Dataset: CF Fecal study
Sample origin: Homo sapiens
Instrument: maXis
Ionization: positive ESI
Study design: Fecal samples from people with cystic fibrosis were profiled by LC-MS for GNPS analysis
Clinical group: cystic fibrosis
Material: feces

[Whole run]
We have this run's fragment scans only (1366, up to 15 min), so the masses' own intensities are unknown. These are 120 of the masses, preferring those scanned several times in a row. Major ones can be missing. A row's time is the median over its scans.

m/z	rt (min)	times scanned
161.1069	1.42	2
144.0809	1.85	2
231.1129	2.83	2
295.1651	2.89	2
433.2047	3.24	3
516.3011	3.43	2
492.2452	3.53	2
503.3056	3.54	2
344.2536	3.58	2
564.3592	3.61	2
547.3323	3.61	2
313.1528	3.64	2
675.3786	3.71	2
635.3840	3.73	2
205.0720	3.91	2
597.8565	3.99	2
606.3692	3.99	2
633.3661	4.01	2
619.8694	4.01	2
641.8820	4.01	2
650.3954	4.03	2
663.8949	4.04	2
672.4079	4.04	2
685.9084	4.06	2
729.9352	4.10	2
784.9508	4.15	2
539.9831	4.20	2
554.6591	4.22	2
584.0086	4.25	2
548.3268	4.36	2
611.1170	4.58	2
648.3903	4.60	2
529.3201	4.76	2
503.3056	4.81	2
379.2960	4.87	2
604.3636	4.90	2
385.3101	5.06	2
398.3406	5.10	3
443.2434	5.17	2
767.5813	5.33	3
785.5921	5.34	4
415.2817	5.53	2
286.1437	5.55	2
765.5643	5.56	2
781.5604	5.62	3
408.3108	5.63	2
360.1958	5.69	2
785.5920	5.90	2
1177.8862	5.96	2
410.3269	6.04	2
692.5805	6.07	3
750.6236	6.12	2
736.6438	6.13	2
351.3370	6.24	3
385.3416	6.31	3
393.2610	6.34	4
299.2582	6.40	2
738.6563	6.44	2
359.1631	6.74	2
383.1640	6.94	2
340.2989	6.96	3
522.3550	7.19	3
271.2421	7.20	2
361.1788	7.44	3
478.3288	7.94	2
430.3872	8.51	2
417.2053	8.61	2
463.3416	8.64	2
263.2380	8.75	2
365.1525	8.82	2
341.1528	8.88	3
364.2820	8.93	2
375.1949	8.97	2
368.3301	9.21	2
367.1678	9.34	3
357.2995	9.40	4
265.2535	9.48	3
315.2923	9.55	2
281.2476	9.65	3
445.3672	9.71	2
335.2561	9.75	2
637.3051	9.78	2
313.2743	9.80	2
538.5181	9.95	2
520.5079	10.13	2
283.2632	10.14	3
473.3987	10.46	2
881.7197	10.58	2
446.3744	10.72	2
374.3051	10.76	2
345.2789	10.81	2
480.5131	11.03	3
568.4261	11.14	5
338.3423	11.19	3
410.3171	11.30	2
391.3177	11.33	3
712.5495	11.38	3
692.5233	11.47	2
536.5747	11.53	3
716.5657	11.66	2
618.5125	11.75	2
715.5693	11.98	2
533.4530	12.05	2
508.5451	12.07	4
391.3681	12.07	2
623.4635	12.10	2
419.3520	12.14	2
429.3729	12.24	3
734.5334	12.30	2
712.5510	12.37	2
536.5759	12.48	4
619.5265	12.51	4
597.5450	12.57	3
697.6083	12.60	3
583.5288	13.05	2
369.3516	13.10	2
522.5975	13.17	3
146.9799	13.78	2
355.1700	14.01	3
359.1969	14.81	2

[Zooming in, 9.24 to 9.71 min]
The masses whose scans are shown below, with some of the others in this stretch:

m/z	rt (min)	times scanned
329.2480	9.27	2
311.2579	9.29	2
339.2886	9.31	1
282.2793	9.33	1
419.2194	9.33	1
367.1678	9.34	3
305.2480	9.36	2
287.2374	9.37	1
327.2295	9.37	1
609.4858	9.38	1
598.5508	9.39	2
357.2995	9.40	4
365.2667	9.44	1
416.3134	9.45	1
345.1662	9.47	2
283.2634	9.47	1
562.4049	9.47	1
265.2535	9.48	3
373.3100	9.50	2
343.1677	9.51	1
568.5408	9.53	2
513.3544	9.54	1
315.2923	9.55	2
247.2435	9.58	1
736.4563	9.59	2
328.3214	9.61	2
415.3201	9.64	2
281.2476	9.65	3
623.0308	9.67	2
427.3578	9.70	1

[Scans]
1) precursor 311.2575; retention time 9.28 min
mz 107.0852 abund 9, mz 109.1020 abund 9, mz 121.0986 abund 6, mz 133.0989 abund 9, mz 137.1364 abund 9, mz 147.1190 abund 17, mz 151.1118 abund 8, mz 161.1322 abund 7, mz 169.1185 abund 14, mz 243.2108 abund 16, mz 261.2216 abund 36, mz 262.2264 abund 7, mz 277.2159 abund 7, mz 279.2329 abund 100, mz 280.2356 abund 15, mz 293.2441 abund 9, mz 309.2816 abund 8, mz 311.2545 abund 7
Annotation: Tentatively the lipid FA 18:2;O methyl ester (C19H34O3, [M+H]+).
Peak formulas, by exact mass: m/z 311.2545 C19H35O3+ (precursor); m/z 279.2329 C18H31O2+ (CH4O lost); m/z 277.2159 C18H29O2+; m/z 261.2216 C18H29O+; m/z 243.2108 C18H27+; m/z 161.1322 C12H17+; m/z 151.1118 C10H15O+; m/z 109.1020 C8H13+; m/z 107.0852 C8H11+

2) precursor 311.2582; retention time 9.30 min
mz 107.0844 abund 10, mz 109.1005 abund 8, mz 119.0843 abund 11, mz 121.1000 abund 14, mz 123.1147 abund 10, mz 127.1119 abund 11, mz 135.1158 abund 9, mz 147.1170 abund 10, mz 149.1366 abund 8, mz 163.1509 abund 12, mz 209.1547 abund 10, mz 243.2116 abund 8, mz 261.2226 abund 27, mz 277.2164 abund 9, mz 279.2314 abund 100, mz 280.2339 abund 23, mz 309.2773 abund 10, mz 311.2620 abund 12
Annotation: Tentatively the lipid FA 18:2;O methyl ester (C19H34O3, [M+H]+).
Peak formulas, by exact mass: m/z 279.2314 C18H31O2+ (CH4O lost); m/z 277.2164 C18H29O2+; m/z 261.2226 C18H29O+; m/z 243.2116 C18H27+; m/z 209.1547 C13H21O2+; m/z 147.1170 C11H15+; m/z 135.1158 C10H15+; m/z 127.1119 C8H15O+; m/z 109.1005 C8H13+

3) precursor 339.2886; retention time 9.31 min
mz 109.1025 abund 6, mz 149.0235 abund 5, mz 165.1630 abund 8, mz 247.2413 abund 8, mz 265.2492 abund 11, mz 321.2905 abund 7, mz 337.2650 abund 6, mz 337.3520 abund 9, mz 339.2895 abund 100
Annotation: Composition C21H39O3+; not identified further. This scan alone may not settle the call.

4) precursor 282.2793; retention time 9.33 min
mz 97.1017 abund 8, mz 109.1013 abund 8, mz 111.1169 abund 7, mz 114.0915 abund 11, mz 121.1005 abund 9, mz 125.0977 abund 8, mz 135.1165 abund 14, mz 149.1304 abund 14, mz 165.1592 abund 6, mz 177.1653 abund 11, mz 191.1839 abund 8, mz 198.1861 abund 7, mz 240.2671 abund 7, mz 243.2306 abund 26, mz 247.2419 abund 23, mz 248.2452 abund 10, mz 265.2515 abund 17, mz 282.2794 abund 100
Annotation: Composition C18H36NO+; not identified further.
Peak formulas, by exact mass: m/z 282.2794 C18H36NO+ (precursor); m/z 265.2515 C18H33O+ (NH3 lost); m/z 247.2419 C18H31+ (H2O + NH3 lost); m/z 240.2671 C16H34N+ (C2H2O lost); m/z 198.1861 C12H24NO+ (C6H12 lost); m/z 135.1165 C10H15+; m/z 121.1005 C9H13+; m/z 114.0915 C6H12NO+; m/z 111.1169 C8H15+; m/z 109.1013 C8H13+; m/z 97.1017 C7H13+

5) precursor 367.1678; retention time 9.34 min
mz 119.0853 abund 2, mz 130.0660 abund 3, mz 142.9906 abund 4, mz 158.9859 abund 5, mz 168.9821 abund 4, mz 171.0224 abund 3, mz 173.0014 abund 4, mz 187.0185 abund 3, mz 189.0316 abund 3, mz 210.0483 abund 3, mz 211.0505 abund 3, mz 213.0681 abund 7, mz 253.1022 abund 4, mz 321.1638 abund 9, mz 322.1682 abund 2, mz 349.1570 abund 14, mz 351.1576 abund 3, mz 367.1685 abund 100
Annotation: Losses from the precursor: H2O to 349.1570. Small ions: 119.0853 C9H11+.

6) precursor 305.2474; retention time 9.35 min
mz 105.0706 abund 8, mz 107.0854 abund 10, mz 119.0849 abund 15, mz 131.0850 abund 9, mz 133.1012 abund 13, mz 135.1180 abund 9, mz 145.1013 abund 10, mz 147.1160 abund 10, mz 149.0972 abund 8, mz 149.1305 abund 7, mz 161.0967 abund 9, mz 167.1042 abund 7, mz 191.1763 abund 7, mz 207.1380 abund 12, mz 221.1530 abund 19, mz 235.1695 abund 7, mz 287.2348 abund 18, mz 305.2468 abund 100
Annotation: Composition C20H33O2+; not identified further.
Peak formulas, by exact mass: m/z 305.2468 C20H33O2+ (precursor); m/z 235.1695 C15H23O2+ (C5H10 lost); m/z 221.1530 C14H21O2+ (C6H12 lost); m/z 207.1380 C13H19O2+ (C7H14 lost); m/z 161.0967 C11H13O+; m/z 147.1160 C11H15+; m/z 145.1013 C11H13+; m/z 133.1012 C10H13+; m/z 131.0850 C10H11+; m/z 119.0849 C9H11+; m/z 107.0854 C8H11+; m/z 105.0706 C8H9+

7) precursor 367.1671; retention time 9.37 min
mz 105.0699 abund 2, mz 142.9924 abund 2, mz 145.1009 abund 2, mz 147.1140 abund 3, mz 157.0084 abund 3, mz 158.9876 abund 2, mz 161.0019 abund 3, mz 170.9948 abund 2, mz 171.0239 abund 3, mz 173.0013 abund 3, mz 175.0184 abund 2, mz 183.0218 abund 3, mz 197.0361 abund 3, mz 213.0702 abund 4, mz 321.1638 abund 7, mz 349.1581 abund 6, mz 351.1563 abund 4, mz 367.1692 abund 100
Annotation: Small ions: 145.1009 C11H13+, 105.0699 C8H9+.

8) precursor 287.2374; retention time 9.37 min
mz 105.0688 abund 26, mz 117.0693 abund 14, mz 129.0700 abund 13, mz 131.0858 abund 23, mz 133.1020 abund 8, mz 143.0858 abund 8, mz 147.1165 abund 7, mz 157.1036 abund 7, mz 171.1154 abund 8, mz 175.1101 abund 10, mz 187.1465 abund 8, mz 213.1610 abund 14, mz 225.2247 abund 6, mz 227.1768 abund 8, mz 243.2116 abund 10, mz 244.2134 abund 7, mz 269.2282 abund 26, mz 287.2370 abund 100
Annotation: Composition C20H31O+; not identified further.

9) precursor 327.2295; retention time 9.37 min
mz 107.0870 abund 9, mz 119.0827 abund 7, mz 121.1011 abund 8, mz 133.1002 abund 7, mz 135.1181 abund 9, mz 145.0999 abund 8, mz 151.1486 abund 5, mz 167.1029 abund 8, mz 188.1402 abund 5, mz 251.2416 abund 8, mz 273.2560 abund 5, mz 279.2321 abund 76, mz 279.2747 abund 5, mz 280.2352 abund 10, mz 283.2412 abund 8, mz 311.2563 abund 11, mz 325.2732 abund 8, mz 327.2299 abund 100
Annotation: Best ion formula, uncertain: C20H32NaO2+. This scan alone may not settle the call.
Ranked candidates for C20H32O2 [M+Na]+: Copalic acid, C=C1CCC2C(C)(C)CCCC2(C)C1CCC(C)=CC(=O)O (23%); something else (77%)
Peak formulas, by exact mass: m/z 327.2299 C20H32NaO2+ (precursor); m/z 279.2321 C18H31O2+ (C2HNa lost); m/z 151.1486 C11H19+; m/z 133.1002 C10H13+; m/z 121.1011 C9H13+

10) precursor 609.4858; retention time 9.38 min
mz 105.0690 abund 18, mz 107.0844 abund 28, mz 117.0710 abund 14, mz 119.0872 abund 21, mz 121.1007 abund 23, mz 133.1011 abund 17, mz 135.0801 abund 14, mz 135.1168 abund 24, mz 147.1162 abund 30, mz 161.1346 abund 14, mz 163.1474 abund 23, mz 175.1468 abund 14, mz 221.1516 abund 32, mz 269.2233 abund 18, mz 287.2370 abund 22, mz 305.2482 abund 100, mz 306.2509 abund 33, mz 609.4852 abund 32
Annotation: Composition C40H65O4+; not identified further.
Peak formulas, by exact mass: m/z 609.4852 C40H65O4+ (precursor); m/z 305.2482 C20H33O2+; m/z 287.2370 C20H31O+; m/z 163.1474 C12H19+; m/z 147.1162 C11H15+; m/z 135.1168 C10H15+; m/z 135.0801 C9H11O+; m/z 133.1011 C10H13+; m/z 121.1007 C9H13+; m/z 107.0844 C8H11+; m/z 105.0690 C8H9+

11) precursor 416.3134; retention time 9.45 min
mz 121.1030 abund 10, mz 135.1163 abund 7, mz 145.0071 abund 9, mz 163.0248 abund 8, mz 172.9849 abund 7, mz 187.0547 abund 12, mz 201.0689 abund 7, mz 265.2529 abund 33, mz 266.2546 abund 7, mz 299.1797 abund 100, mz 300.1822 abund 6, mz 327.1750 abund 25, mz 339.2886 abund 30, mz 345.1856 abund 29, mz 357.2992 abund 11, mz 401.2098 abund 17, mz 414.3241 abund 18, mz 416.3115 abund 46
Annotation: Best ion formula, uncertain: C26H42NO3+. This scan alone may not settle the call. Much of the strong signal is not assigned to this ion.

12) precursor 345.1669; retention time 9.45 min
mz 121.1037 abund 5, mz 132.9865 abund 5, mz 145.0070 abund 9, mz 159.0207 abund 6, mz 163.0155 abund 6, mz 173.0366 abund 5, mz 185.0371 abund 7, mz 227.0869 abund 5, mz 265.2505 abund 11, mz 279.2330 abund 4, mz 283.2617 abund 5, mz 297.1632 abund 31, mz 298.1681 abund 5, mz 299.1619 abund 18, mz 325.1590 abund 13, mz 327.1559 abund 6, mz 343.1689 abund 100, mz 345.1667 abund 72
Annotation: Losses from the precursor: HF to 325.1590, CH2O2 to 299.1619, CH4S to 297.1632.

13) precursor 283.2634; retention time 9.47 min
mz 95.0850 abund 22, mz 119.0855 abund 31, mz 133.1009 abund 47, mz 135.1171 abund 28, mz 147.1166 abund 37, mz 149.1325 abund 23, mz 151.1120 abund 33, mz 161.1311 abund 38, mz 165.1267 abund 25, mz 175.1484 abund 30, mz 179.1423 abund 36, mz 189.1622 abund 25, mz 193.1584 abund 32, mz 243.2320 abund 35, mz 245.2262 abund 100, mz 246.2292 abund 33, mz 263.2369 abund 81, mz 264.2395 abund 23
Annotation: Composition C18H35O2+; not identified further.

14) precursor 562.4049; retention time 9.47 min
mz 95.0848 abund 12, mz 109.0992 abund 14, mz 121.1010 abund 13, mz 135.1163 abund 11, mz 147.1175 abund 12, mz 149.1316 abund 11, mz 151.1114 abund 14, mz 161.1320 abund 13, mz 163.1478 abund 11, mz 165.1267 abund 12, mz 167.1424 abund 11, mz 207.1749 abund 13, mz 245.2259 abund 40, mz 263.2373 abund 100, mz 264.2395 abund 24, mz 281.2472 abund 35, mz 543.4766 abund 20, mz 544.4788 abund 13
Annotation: Small ions: 163.1478 C12H19+, 161.1320 C12H17+, 149.1316 C11H17+, 147.1175 C11H15+, 135.1163 C10H15+, 121.1010 C9H13+, 95.0848 C7H11+.

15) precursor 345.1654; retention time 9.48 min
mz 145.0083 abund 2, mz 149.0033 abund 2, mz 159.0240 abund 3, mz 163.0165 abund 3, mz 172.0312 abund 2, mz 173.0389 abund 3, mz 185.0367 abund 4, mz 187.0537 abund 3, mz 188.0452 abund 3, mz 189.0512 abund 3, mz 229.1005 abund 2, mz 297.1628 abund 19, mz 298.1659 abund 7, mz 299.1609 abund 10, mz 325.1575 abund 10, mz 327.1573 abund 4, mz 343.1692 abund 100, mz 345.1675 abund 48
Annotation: Losses from the precursor: CH2O2 to 299.1609, CH4S to 297.1628.

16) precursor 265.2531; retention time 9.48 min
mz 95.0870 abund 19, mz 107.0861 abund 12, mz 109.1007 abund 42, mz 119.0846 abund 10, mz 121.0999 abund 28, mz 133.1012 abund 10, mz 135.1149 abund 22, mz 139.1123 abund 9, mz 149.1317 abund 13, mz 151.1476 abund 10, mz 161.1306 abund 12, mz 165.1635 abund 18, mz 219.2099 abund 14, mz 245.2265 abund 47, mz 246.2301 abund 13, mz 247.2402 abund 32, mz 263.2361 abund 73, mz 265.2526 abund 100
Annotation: Composition C18H33O+; not identified further. May be an in-source fragment.

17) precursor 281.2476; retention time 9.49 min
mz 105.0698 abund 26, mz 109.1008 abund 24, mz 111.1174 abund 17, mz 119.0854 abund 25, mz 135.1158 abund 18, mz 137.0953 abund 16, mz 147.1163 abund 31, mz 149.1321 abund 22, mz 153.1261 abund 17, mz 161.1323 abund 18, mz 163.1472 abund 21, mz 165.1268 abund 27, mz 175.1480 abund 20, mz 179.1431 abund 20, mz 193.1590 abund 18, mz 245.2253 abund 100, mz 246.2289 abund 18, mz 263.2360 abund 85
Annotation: C18H33O2+; most likely C18H32O2 as [M+H]+. No structure assigned.
Peak formulas, by exact mass: m/z 263.2360 C18H31O+ (H2O lost); m/z 245.2253 C18H29+ (2 H2O lost); m/z 193.1590 C13H21O+ (C5H12O lost); m/z 179.1431 C12H19O+; m/z 165.1268 C11H17O+; m/z 163.1472 C12H19+; m/z 149.1321 C11H17+; m/z 147.1163 C11H15+; m/z 137.0953 C9H13O+; m/z 135.1158 C10H15+; m/z 119.0854 C9H11+; m/z 111.1174 C8H15+; m/z 109.1008 C8H13+; m/z 105.0698 C8H9+

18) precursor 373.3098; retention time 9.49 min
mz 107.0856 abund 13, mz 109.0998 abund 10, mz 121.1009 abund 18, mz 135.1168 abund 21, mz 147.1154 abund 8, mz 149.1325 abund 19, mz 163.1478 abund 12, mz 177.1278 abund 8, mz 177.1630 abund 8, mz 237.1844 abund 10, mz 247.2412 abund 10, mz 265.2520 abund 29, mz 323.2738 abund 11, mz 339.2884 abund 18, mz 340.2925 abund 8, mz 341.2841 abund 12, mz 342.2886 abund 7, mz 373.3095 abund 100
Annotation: Composition C25H41O2+; not identified further. Likely class: Steroids and steroid derivatives.
Ranked candidates: COC(=O)CCC(C)C1CCC2C3CCC4CC(O)CCC4(C)C3CCC12C as [M+H-H2O]+ (27%); COC(=O)CCC(C)C1CCC2C3C=CC4CCCCC4(C)C3CCC12C as [M+H]+ (12%); COC(=O)CCC(C)C1CCC2C3CC=C4CC(C)CCC4C3CCC12C as [M+H]+ (6%); something else (55%)
Peak formulas, by exact mass: m/z 373.3095 C25H41O2+ (precursor); m/z 341.2841 C24H37O+ (CH4O lost); m/z 323.2738 C24H35+; m/z 265.2520 C18H33O+; m/z 247.2412 C18H31+; m/z 237.1844 C15H25O2+; m/z 177.1630 C13H21+; m/z 177.1278 C12H17O+; m/z 163.1478 C12H19+; m/z 149.1325 C11H17+; m/z 135.1168 C10H15+; m/z 121.1009 C9H13+; m/z 107.0856 C8H11+

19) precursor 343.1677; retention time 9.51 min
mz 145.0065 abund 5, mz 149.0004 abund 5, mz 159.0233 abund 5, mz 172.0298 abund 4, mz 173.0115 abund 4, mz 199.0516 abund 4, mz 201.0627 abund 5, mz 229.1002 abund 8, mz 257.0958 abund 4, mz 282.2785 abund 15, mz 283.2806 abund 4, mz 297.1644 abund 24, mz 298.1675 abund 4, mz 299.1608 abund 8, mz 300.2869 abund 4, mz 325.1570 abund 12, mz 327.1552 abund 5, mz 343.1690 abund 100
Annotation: Losses from the precursor: H2O to 325.1570.

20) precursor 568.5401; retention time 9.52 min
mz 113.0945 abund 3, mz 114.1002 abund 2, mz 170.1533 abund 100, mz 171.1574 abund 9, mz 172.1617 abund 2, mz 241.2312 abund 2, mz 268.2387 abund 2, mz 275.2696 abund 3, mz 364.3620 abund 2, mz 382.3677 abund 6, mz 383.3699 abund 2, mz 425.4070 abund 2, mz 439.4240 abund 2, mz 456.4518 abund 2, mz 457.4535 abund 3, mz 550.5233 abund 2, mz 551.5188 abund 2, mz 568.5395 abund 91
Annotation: Candidate ion formulas, none certain: C34H70N3O3+, score 0.09.

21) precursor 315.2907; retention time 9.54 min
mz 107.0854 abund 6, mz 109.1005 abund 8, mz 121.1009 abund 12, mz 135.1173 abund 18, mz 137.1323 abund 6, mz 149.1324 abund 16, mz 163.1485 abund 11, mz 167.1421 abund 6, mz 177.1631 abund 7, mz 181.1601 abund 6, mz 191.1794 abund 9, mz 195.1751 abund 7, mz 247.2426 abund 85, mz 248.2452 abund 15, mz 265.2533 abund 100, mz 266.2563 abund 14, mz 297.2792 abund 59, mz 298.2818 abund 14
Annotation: C19H39O3+; most likely C19H38O3 as [M+H]+. No structure assigned. Likely class: Fatty Acyls.
Ranked candidates for C19H38O3 [M+H]+: methyl 10-hydroxyoctadecanoate, CCCCCCCCC(O)CCCCCCCCC(=O)OC (15%); methyl 11-hydroxyoctadecanoate, CCCCCCCC(O)CCCCCCCCCC(=O)OC (11%); Methyl 12-hydroxyoctadecanoate, CCCCCCC(O)CCCCCCCCCCC(=O)OC (9%); methyl 13-hydroxyoctadecanoate, CCCCCC(O)CCCCCCCCCCCC(=O)OC (9%); methyl (9R)-9-hydroxyoctadecanoate, CCCCCCCCCC(O)CCCCCCCC(=O)OC (9%); something else (47%)
Peak formulas, by exact mass: m/z 297.2792 C19H37O2+ (H2O lost); m/z 265.2533 C18H33O+; m/z 247.2426 C18H31+; m/z 167.1421 C11H19O+; m/z 163.1485 C12H19+; m/z 149.1324 C11H17+; m/z 137.1323 C10H17+; m/z 135.1173 C10H15+; m/z 121.1009 C9H13+; m/z 109.1005 C8H13+; m/z 107.0854 C8H11+

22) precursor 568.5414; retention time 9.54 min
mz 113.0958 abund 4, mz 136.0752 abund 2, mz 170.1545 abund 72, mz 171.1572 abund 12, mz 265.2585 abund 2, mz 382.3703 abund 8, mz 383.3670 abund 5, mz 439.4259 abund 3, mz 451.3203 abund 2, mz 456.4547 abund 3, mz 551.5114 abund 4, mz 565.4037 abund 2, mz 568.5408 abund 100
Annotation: Candidate ion formulas, none certain: C34H70N3O3+, score 0.68. If right, neutral C34H69N3O3, [M+H]+. Assuming C34H70N3O3+: assigned ions: 551.5114 C34H67N2O3+, 170.1545 C10H20NO+, 113.0958 C7H13O+.

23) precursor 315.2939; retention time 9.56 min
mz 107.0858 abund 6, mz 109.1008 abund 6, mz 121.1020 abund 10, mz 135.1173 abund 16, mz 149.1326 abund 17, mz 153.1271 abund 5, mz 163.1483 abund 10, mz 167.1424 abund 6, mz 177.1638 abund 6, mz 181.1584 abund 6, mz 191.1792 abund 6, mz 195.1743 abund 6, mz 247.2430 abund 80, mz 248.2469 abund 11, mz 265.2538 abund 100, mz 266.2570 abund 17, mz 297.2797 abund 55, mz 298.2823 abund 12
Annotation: Small ions: 109.1008 C8H13+, 107.0858 C8H11+.

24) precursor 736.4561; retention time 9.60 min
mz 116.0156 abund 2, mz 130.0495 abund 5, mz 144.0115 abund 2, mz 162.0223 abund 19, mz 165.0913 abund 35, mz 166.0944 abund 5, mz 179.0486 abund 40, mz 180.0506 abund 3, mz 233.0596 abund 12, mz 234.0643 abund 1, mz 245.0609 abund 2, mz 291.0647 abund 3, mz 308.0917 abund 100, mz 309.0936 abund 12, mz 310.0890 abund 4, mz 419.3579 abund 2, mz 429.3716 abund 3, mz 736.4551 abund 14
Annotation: Composition C39H66N3O8S+; not identified further.
Peak formulas, by exact mass: m/z 736.4551 C39H66N3O8S+ (precursor); m/z 310.0890 C18H16NO2S+; m/z 165.0913 C10H13O2+; m/z 162.0223 C5H8NO3S+; m/z 130.0495 C5H8NO3+

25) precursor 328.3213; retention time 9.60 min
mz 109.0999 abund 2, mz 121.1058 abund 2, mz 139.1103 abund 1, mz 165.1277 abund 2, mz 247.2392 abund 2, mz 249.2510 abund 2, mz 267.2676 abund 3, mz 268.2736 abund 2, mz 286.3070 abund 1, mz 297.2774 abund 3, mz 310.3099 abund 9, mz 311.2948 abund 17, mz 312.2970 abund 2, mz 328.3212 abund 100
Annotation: C20H42NO2+; most likely C20H41NO2 as [M+H]+. No structure assigned. Likely class: Organonitrogen compounds.
Peak formulas, by exact mass: m/z 328.3212 C20H42NO2+ (precursor); m/z 311.2948 C20H39O2+ (NH3 lost); m/z 310.3099 C20H40NO+ (H2O lost); m/z 297.2774 C19H37O2+ (CH5N lost); m/z 267.2676 C18H35O+ (C2H7NO lost); m/z 165.1277 C11H17O+

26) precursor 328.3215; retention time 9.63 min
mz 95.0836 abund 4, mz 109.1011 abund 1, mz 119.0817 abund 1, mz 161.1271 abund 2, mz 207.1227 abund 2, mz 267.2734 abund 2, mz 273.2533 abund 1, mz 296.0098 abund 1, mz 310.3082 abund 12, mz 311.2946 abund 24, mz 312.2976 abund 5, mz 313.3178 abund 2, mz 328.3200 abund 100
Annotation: [M+H]+ of C20H41NO2; a weak lead is NAE 18:0, CCCCCCCCCCCCCCCCCC(=O)NCCO or something close to it. This scan alone may not settle the call.
Peak formulas, by exact mass: m/z 328.3200 C20H42NO2+ (precursor); m/z 311.2946 C20H39O2+ (NH3 lost); m/z 310.3082 C20H40NO+ (H2O lost); m/z 109.1011 C8H13+

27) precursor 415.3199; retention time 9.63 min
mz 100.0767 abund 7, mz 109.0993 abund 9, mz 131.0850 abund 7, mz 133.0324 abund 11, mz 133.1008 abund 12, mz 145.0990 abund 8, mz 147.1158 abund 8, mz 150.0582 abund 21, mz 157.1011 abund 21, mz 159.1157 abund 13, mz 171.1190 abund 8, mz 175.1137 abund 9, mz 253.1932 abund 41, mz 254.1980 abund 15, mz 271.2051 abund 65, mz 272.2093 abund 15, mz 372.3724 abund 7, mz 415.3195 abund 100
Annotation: Small ions: 157.1011 C12H13+, 147.1158 C11H15+, 133.1008 C10H13+, 131.0850 C10H11+.

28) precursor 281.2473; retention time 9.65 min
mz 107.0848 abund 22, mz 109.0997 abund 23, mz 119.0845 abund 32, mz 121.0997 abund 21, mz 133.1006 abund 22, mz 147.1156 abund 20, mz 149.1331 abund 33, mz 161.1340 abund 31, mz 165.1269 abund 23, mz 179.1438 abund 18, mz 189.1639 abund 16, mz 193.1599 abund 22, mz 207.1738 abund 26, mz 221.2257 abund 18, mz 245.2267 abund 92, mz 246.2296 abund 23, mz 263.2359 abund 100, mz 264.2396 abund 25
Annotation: C18H33O2+; most likely C18H32O2 as [M+H]+. No structure assigned.
Peak formulas, by exact mass: m/z 263.2359 C18H31O+ (H2O lost); m/z 245.2267 C18H29+ (2 H2O lost); m/z 221.2257 C16H29+ (C2H4O2 lost); m/z 207.1738 C14H23O+ (C4H10O lost); m/z 179.1438 C12H19O+; m/z 165.1269 C11H17O+; m/z 149.1331 C11H17+; m/z 133.1006 C10H13+; m/z 119.0845 C9H11+; m/z 107.0848 C8H11+

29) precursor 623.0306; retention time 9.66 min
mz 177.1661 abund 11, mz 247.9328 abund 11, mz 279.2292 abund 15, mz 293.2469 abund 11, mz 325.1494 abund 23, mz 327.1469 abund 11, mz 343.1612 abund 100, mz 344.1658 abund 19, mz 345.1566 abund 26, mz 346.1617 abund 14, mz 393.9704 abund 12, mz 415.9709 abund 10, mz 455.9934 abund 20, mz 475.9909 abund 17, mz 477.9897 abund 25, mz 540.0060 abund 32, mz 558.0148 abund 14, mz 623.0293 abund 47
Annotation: Not annotated.

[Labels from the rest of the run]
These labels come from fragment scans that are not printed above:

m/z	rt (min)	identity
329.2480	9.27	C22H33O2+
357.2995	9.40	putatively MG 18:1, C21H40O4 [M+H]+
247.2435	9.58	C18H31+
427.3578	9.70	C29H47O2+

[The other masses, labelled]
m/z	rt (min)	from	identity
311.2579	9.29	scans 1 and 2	tentatively FA 18:2;O methyl ester, C19H34O3 [M+H]+
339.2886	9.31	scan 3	probably C21H39O3+
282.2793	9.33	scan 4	C18H36NO+
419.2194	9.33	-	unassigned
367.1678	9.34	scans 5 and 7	unassigned
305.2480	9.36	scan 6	C20H33O2+
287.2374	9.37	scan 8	probably C20H31O+
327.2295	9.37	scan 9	tentatively C20H32NaO2+
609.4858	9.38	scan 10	C40H65O4+
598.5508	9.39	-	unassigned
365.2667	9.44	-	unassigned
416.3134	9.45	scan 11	tentatively C26H42NO3+ (the spectrum may be mixed)
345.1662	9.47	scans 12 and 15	unassigned
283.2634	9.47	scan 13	probably C18H35O2+
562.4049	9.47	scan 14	unassigned
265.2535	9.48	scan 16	probably C18H33O+
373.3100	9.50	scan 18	C25H41O2+
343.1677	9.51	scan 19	unassigned
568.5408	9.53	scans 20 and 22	unassigned
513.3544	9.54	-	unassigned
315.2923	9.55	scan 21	probably C19H38O3 [M+H]+
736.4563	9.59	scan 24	C39H66N3O8S+
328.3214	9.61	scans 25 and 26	tentatively NAE 18:0 or an isomer, C20H41NO2 [M+H]+
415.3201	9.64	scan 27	unassigned
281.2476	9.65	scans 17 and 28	probably C18H32O2 [M+H]+
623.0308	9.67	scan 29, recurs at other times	unassigned (perhaps background, or a peak's tail)